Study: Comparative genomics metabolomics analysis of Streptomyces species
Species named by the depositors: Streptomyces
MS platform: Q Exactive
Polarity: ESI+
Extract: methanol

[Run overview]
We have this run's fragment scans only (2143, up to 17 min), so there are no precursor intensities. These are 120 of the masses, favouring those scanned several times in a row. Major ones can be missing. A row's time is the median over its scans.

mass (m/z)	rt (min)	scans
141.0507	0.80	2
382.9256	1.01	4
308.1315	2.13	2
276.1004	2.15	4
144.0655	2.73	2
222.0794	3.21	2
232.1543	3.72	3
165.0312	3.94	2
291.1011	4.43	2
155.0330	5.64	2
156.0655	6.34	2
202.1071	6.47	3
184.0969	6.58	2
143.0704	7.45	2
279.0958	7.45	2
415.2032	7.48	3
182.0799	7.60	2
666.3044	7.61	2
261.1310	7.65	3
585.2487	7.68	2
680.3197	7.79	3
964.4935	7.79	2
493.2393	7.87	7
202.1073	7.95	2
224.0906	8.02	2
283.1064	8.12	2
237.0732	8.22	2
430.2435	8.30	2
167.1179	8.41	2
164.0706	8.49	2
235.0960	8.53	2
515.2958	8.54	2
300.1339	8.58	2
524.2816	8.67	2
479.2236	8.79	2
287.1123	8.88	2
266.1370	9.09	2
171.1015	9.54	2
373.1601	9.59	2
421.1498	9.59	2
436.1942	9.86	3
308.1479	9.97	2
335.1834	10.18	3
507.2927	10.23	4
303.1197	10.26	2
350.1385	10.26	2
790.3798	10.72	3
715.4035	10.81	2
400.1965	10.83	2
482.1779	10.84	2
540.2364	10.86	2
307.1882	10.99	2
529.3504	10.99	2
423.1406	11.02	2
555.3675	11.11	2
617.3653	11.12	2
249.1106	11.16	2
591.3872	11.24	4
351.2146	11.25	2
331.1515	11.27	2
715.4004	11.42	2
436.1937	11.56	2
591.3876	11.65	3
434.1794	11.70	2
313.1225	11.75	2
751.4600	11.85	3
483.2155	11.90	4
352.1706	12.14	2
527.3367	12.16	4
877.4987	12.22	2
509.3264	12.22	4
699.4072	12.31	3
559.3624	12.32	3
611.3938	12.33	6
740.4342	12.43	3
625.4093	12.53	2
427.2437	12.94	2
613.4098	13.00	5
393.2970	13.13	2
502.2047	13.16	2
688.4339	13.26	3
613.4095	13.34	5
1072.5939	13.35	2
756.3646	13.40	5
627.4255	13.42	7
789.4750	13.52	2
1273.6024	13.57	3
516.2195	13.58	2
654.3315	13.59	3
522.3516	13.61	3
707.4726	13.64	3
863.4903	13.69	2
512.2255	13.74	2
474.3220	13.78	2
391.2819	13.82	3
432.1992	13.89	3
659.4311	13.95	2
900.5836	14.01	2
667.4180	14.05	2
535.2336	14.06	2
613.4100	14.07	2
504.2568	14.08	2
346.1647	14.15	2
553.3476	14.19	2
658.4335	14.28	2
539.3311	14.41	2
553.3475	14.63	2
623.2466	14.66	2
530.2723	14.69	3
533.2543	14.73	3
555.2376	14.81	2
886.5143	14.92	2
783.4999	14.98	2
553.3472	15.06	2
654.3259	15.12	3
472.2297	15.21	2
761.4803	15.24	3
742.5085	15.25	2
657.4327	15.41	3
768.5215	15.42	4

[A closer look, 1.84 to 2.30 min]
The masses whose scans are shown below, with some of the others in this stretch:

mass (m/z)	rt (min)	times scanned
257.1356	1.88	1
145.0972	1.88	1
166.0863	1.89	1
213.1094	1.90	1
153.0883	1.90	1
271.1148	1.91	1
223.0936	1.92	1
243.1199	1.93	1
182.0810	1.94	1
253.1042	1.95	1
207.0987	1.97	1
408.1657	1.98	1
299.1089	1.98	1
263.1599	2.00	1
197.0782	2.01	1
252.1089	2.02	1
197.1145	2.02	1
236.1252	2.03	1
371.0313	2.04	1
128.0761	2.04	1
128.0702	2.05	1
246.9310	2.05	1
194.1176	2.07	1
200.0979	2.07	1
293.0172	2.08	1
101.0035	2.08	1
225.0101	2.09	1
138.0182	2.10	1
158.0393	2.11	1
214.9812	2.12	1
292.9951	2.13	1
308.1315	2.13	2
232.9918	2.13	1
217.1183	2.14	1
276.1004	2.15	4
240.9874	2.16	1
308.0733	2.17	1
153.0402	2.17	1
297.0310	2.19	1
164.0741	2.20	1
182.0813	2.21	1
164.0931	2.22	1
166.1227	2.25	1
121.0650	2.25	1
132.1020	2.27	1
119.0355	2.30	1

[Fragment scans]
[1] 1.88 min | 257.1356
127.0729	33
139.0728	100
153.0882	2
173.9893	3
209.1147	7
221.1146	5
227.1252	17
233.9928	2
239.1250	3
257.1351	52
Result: Ion formula probably C9H17N6O3+.
Peaks: 209.1147 = C8H13N6O+ (loss of CH4O2) | 221.1146 = C9H13N6O+ (loss of 2 H2O) | 227.1252 = C8H15N6O2+ (loss of CH2O) | 257.1351 = precursor

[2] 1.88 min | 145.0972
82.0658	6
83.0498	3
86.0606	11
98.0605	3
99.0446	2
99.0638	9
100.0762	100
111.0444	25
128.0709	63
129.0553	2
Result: Ion formula C6H13N2O2+; adduct and structure open. Class: Fatty Acyls.
Peaks: 82.0658 = C5H8N+ (loss of CH5NO2) | 86.0606 = C4H8NO+ (loss of C2H5NO) | 100.0762 = C5H10NO+ (loss of CH3NO) | 128.0709 = C6H10NO2+ (loss of NH3)

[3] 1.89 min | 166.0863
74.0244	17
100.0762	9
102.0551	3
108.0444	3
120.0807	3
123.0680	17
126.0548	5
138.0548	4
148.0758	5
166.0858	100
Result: Ion formula C9H12NO2+; adduct and structure open.
Peaks: 74.0244 = C2H4NO2+ (loss of C7H8) | 100.0762 = C5H10NO+ (loss of C4H2O) | 102.0551 = C4H8NO2+ (loss of C5H4) | 108.0444 = C6H6NO+ (loss of C3H6O) | 120.0807 = C8H10N+ (loss of CH2O2) | 123.0680 = C7H9NO+• | 126.0548 = C6H8NO2+ (loss of C3H4) | 138.0548 = C7H8NO2+ (loss of C2H4) | 148.0758 = C9H10NO+ (loss of H2O) | 166.0858 = precursor

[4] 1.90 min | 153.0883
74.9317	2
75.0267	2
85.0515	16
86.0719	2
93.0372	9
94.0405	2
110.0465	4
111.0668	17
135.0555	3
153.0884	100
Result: Ion formula C5H9N6+; adduct and structure open.
Structure candidates for C5H8N6 [M+H]+, most likely first: 0.07 6-(ethylideneamino)-1,3,5-triazine-2,4-diamine, CC=Nc1nc(N)nc(N)n1 | 0.06 6-(aziridin-1-yl)-1,3,5-triazine-2,4-diamine, Nc1nc(N)nc(N2CC2)n1 | 0.05 4-imino-7,8-dihydro-6H-imidazo[1,2-a][1,3,5]triazin-2-amine, N=c1nc(N)nc2n1CCN2 | 0.82 none of these
Peaks: 86.0719 = C3H8N3+ (loss of C2HN3) | 111.0668 = C4H7N4+ (loss of CH2N2) | 153.0884 = precursor

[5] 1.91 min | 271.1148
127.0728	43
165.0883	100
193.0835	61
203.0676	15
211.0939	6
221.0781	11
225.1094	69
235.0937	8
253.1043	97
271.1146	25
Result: Ion formula probably C9H15N6O4+.
Peaks: 193.0835 = C7H9N6O+ (loss of C2H6O3) | 203.0676 = C8H7N6O+ | 211.0939 = C7H11N6O2+ (loss of C2H4O2) | 221.0781 = C8H9N6O2+ | 225.1094 = C8H13N6O2+ (loss of CH2O2) | 235.0937 = C9H11N6O2+ (loss of 2 H2O) | 253.1043 = C9H13N6O3+ (loss of H2O) | 271.1146 = precursor

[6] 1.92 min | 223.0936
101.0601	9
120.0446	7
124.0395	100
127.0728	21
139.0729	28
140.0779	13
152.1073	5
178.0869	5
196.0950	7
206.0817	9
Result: Small ions: 101.0601 C5H9O2+.

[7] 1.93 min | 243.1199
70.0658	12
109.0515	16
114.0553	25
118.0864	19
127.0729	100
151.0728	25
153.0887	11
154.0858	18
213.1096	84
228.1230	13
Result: Ion C8H15N6O3+, likely [M+H]+ of C8H14N6O3; structure open. This scan alone may not settle the call.
Peaks: 70.0658 = C4H8N+ | 109.0515 = C4H5N4+ | 114.0553 = C5H8NO2+ | 118.0864 = C5H12NO2+ | 154.0858 = C6H10N4O+• | 213.1096 = C7H13N6O2+ (loss of CH2O)

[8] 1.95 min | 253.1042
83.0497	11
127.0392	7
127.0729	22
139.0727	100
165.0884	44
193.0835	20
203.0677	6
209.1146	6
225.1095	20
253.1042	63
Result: Ion formula probably C9H13N6O3+.
Peaks: 83.0497 = C5H7O+ | 165.0884 = C6H9N6+ (loss of C3H4O3) | 193.0835 = C7H9N6O+ (loss of C2H4O2) | 203.0677 = C8H7N6O+ | 209.1146 = C8H13N6O+ (loss of CO2) | 225.1095 = C8H13N6O2+ (loss of CO) | 253.1042 = precursor

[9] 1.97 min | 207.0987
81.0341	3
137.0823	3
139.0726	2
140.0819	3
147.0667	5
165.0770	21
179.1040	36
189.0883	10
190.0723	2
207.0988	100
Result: Ion C8H11N6O+, likely [M+H]+ of C8H10N6O; structure open.
Peaks: 137.0823 = C6H9N4+ (loss of C2H2N2O) | 140.0819 = C6H10N3O+ (loss of C2HN3) | 147.0667 = C7H7N4+ (loss of CH4N2O) | 165.0770 = C7H9N4O+ (loss of CH2N2) | 179.1040 = C7H11N6+ (loss of CO) | 189.0883 = C8H9N6+ (loss of H2O) | 190.0723 = C8H8N5O+ (loss of NH3) | 207.0988 = precursor

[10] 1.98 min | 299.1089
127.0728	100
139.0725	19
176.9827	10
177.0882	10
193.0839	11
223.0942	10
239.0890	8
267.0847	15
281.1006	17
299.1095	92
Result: Tentative formulas, best first: C12H20NaO7+ 0.32.

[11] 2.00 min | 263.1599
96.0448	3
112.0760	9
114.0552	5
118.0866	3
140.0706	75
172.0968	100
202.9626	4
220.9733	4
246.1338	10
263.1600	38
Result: Ion C11H23N2O5+, likely [M+H]+ of C11H22N2O5; structure open.
Peaks: 112.0760 = C6H10NO+ | 114.0552 = C5H8NO2+ | 140.0706 = C7H10NO2+ | 172.0968 = C8H14NO3+ (loss of C3H9NO2) | 246.1338 = C11H20NO5+ (loss of NH3) | 263.1600 = precursor

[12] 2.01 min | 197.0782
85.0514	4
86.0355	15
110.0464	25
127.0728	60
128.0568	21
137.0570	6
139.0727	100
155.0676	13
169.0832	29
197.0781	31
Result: Ion C6H9N6O2+, likely [M+H]+ of C6H8N6O2; structure open.
Structure candidates for C6H8N6O2 [M+H]+, most likely first: 0.20 CC(=O)Nc1nc(N)nc(NC=O)n1 (in silico) | 0.80 none of these

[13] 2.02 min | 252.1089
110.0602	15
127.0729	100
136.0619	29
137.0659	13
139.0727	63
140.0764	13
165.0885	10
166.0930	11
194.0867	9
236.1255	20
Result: Small ions: 136.0619 C5H6N5+, 110.0602 C6H8NO+. Possible markers: 136.0619 (protonated adenine).

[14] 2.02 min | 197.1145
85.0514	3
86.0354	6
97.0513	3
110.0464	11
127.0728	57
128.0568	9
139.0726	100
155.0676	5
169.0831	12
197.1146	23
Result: Ion C7H13N6O+, likely [M+H]+ of C7H12N6O; structure open.
Structure candidates for C7H12N6O [M+H]+, most likely first: 0.19 CC(=O)CCNc1nc(N)nc(N)n1 (in silico) | 0.14 2-N-(prop-2-enoxymethyl)-1,3,5-triazine-2,4,6-triamine, C=CCOCNc1nc(N)nc(N)n1 | 0.67 none of these

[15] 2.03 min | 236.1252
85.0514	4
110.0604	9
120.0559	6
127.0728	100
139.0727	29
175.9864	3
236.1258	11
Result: Small ions: 110.0604 C6H8NO+.

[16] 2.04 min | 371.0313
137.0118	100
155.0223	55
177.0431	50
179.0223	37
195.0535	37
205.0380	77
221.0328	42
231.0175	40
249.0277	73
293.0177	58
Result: Tentative formulas, best first: C15H12N2NaO6S+ 0.16; C12H16KN2O7S+ 0.11.

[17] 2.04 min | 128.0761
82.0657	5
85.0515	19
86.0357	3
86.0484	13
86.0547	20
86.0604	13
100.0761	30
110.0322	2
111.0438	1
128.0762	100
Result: No annotation.

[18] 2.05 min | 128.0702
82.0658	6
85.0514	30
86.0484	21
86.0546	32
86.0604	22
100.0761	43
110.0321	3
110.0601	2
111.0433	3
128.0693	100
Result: Losses from the precursor: CO to 100.0761, C2H2O to 86.0604, CH2O2 to 82.0658. Small ions: 100.0761 C5H10NO+, 86.0604 C4H8NO+, 82.0658 C5H8N+.

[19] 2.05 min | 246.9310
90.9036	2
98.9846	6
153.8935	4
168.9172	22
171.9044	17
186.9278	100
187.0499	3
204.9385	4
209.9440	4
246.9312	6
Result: Likely inorganic or metal-containing ion.

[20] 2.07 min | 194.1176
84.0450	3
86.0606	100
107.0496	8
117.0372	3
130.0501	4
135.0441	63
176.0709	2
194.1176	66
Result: Ion formula C11H16NO2+; adduct and structure open.
Peaks: 86.0606 = C4H8NO+ | 107.0496 = C7H7O+ (loss of C4H9NO) | 135.0441 = C8H7O2+ (loss of C3H9N) | 194.1176 = precursor

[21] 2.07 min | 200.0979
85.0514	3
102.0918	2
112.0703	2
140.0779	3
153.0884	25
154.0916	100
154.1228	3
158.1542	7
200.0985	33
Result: Losses from the precursor: CH2O2 to 154.0916.

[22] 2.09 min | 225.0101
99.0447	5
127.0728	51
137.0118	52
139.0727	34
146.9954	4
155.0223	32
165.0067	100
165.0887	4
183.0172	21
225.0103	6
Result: Ion formula probably C7H10KN2O2S+. This spectrum alone may not be enough to confirm it.
Peaks: 99.0447 = C5H7O2+ | 137.0118 = C4H6KN2O+ (loss of C3H4OS) | 146.9954 = C5H4KN2O+ (loss of C2H6OS) | 155.0223 = C4H8KN2O2+ (loss of C3H2S) | 165.0067 = C5H6KN2O2+ (loss of C2H4S) | 225.0103 = precursor

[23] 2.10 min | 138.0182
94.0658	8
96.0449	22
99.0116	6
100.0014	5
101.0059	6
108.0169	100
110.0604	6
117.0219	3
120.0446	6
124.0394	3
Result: No confident match or formula.

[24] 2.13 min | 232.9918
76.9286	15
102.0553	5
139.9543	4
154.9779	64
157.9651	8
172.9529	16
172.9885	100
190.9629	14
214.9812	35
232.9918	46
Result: Likely inorganic or metal-containing ion.

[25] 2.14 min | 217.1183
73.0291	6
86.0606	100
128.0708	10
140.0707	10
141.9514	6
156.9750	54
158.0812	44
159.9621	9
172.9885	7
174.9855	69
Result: Ion formula C9H17N2O4+; adduct and structure open. Class: Carboxylic acids and derivatives.
Peaks: 73.0291 = C3H5O2+ | 86.0606 = C4H8NO+ | 128.0708 = C6H10NO2+ (loss of C3H7NO2) | 140.0707 = C7H10NO2+ (loss of C2H7NO2) | 158.0812 = C7H12NO3+ (loss of C2H5NO)

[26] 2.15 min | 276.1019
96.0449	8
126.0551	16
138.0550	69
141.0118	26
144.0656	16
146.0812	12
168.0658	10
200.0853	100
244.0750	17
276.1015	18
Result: Small ions: 168.0658 C8H10NO3+, 146.0812 C6H12NO3+, 144.0656 C6H10NO3+, 138.0550 C7H8NO2+, 126.0551 C6H8NO2+, 96.0449 C5H6NO+.

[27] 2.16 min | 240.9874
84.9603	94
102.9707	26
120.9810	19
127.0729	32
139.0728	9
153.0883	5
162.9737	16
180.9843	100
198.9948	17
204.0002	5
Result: Likely inorganic or metal-containing ion.

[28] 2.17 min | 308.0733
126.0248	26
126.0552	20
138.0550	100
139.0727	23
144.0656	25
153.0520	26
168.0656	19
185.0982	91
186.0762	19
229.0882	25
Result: Small ions: 144.0656 C6H10NO3+, 138.0550 C7H8NO2+, 126.0552 C6H8NO2+. Tentative formulas, best first: C10H18N3O4S2+ 0.28.

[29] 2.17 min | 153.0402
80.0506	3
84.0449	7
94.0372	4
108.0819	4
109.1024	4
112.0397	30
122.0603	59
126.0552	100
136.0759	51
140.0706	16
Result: Ion formula probably C5H5N4O2+. This scan alone may not settle the call. Some main peaks are unassigned, so the spectrum may be mixed.

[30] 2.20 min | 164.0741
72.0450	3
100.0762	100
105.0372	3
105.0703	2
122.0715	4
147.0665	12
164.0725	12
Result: Ion formula C6H14NO2S+; adduct and structure open.
Peaks: 100.0762 = C5H10NO+ (loss of CH4OS) | 164.0725 = precursor

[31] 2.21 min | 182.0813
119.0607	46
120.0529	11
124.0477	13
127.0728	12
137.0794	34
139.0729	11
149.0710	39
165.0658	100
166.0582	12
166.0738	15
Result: Ion formula probably C9H12NO3+. Some main peaks are unassigned, so the spectrum may be mixed.

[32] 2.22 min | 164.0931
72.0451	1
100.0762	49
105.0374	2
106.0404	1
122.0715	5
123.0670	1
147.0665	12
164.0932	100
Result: Ion C7H10N5+, likely [M+H]+ of C7H9N5; structure open.

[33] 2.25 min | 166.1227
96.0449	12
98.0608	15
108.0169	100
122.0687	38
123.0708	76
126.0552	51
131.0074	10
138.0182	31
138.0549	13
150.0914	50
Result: Ion formula probably C10H16NO+. Some main peaks are unassigned, so the spectrum may be mixed.

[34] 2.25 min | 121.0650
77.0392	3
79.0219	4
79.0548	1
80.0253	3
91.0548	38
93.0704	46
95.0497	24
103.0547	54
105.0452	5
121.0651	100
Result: Ion formula C8H9O+; adduct and structure open.
Peaks: 77.0392 = C6H5+ (loss of C2H4O) | 91.0548 = C7H7+ (loss of CH2O) | 93.0704 = C7H9+ (loss of CO) | 95.0497 = C6H7O+ (loss of C2H2) | 103.0547 = C8H7+ (loss of H2O) | 121.0651 = precursor

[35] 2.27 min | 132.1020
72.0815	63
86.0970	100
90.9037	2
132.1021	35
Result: Ion C6H14NO2+, likely [M+H]+ of C6H13NO2; structure open. Class: Carboxylic acids and derivatives.
Structure candidates for C6H13NO2 [M+H]+, most likely first: 0.29 Norleucine, CCCCC(N)C(=O)O | 0.03 Leucine, CC(C)CC(N)C(=O)O | 0.03 Isoleucine, CCC(C)C(N)C(=O)O | 0.65 none of these
Peaks: 72.0815 = C4H10N+ (loss of C2H4O2) | 86.0970 = C5H12N+ (loss of CH2O2) | 132.1021 = precursor

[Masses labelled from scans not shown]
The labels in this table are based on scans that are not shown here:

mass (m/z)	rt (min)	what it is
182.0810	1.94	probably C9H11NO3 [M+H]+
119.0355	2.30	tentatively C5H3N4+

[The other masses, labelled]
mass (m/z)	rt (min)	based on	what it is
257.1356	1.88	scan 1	tentatively C9H17N6O3+
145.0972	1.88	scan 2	C6H13N2O2+
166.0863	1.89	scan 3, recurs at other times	C9H12NO2+ (perhaps background, or a peak's tail)
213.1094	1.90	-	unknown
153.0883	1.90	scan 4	C5H9N6+
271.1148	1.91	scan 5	tentatively C9H15N6O4+
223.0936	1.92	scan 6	unknown
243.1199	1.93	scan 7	probably C8H14N6O3 [M+H]+
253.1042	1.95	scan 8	tentatively C9H13N6O3+
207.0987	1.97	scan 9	probably C8H10N6O [M+H]+
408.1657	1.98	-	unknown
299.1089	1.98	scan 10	unknown
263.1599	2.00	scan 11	probably C11H22N2O5 [M+H]+
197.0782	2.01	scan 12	probably C6H8N6O2 [M+H]+
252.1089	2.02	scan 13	unknown
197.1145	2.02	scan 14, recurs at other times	probably C7H12N6O [M+H]+ (perhaps background, or a peak's tail)
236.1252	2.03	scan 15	unknown
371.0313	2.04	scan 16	unknown
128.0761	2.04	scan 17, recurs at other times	unknown (perhaps background, or a peak's tail)
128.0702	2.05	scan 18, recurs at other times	unknown (perhaps background, or a peak's tail)
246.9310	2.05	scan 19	probably an inorganic or metal-containing ion
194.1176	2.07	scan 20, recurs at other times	C11H16NO2+ (perhaps background, or a peak's tail)
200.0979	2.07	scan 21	unknown
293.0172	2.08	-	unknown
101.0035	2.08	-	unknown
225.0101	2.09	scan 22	tentatively C7H10KN2O2S+
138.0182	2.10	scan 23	unknown
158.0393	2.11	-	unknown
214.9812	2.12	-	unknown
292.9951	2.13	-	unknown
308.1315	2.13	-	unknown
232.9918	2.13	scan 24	probably an inorganic or metal-containing ion
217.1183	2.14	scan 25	C9H17N2O4+
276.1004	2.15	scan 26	unknown
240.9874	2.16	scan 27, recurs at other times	probably an inorganic or metal-containing ion (perhaps background, or a peak's tail)
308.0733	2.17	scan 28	unknown
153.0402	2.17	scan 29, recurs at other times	tentatively C5H5N4O2+ (the spectrum may be mixed) (perhaps background, or a peak's tail)
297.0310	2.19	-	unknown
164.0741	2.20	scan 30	C6H14NO2S+
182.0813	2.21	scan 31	tentatively C9H12NO3+ (the spectrum may be mixed)
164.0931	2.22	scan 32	probably C7H9N5 [M+H]+
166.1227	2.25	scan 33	tentatively C10H16NO+ (the spectrum may be mixed)
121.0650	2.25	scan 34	C8H9O+
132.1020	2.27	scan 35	probably C6H13NO2 [M+H]+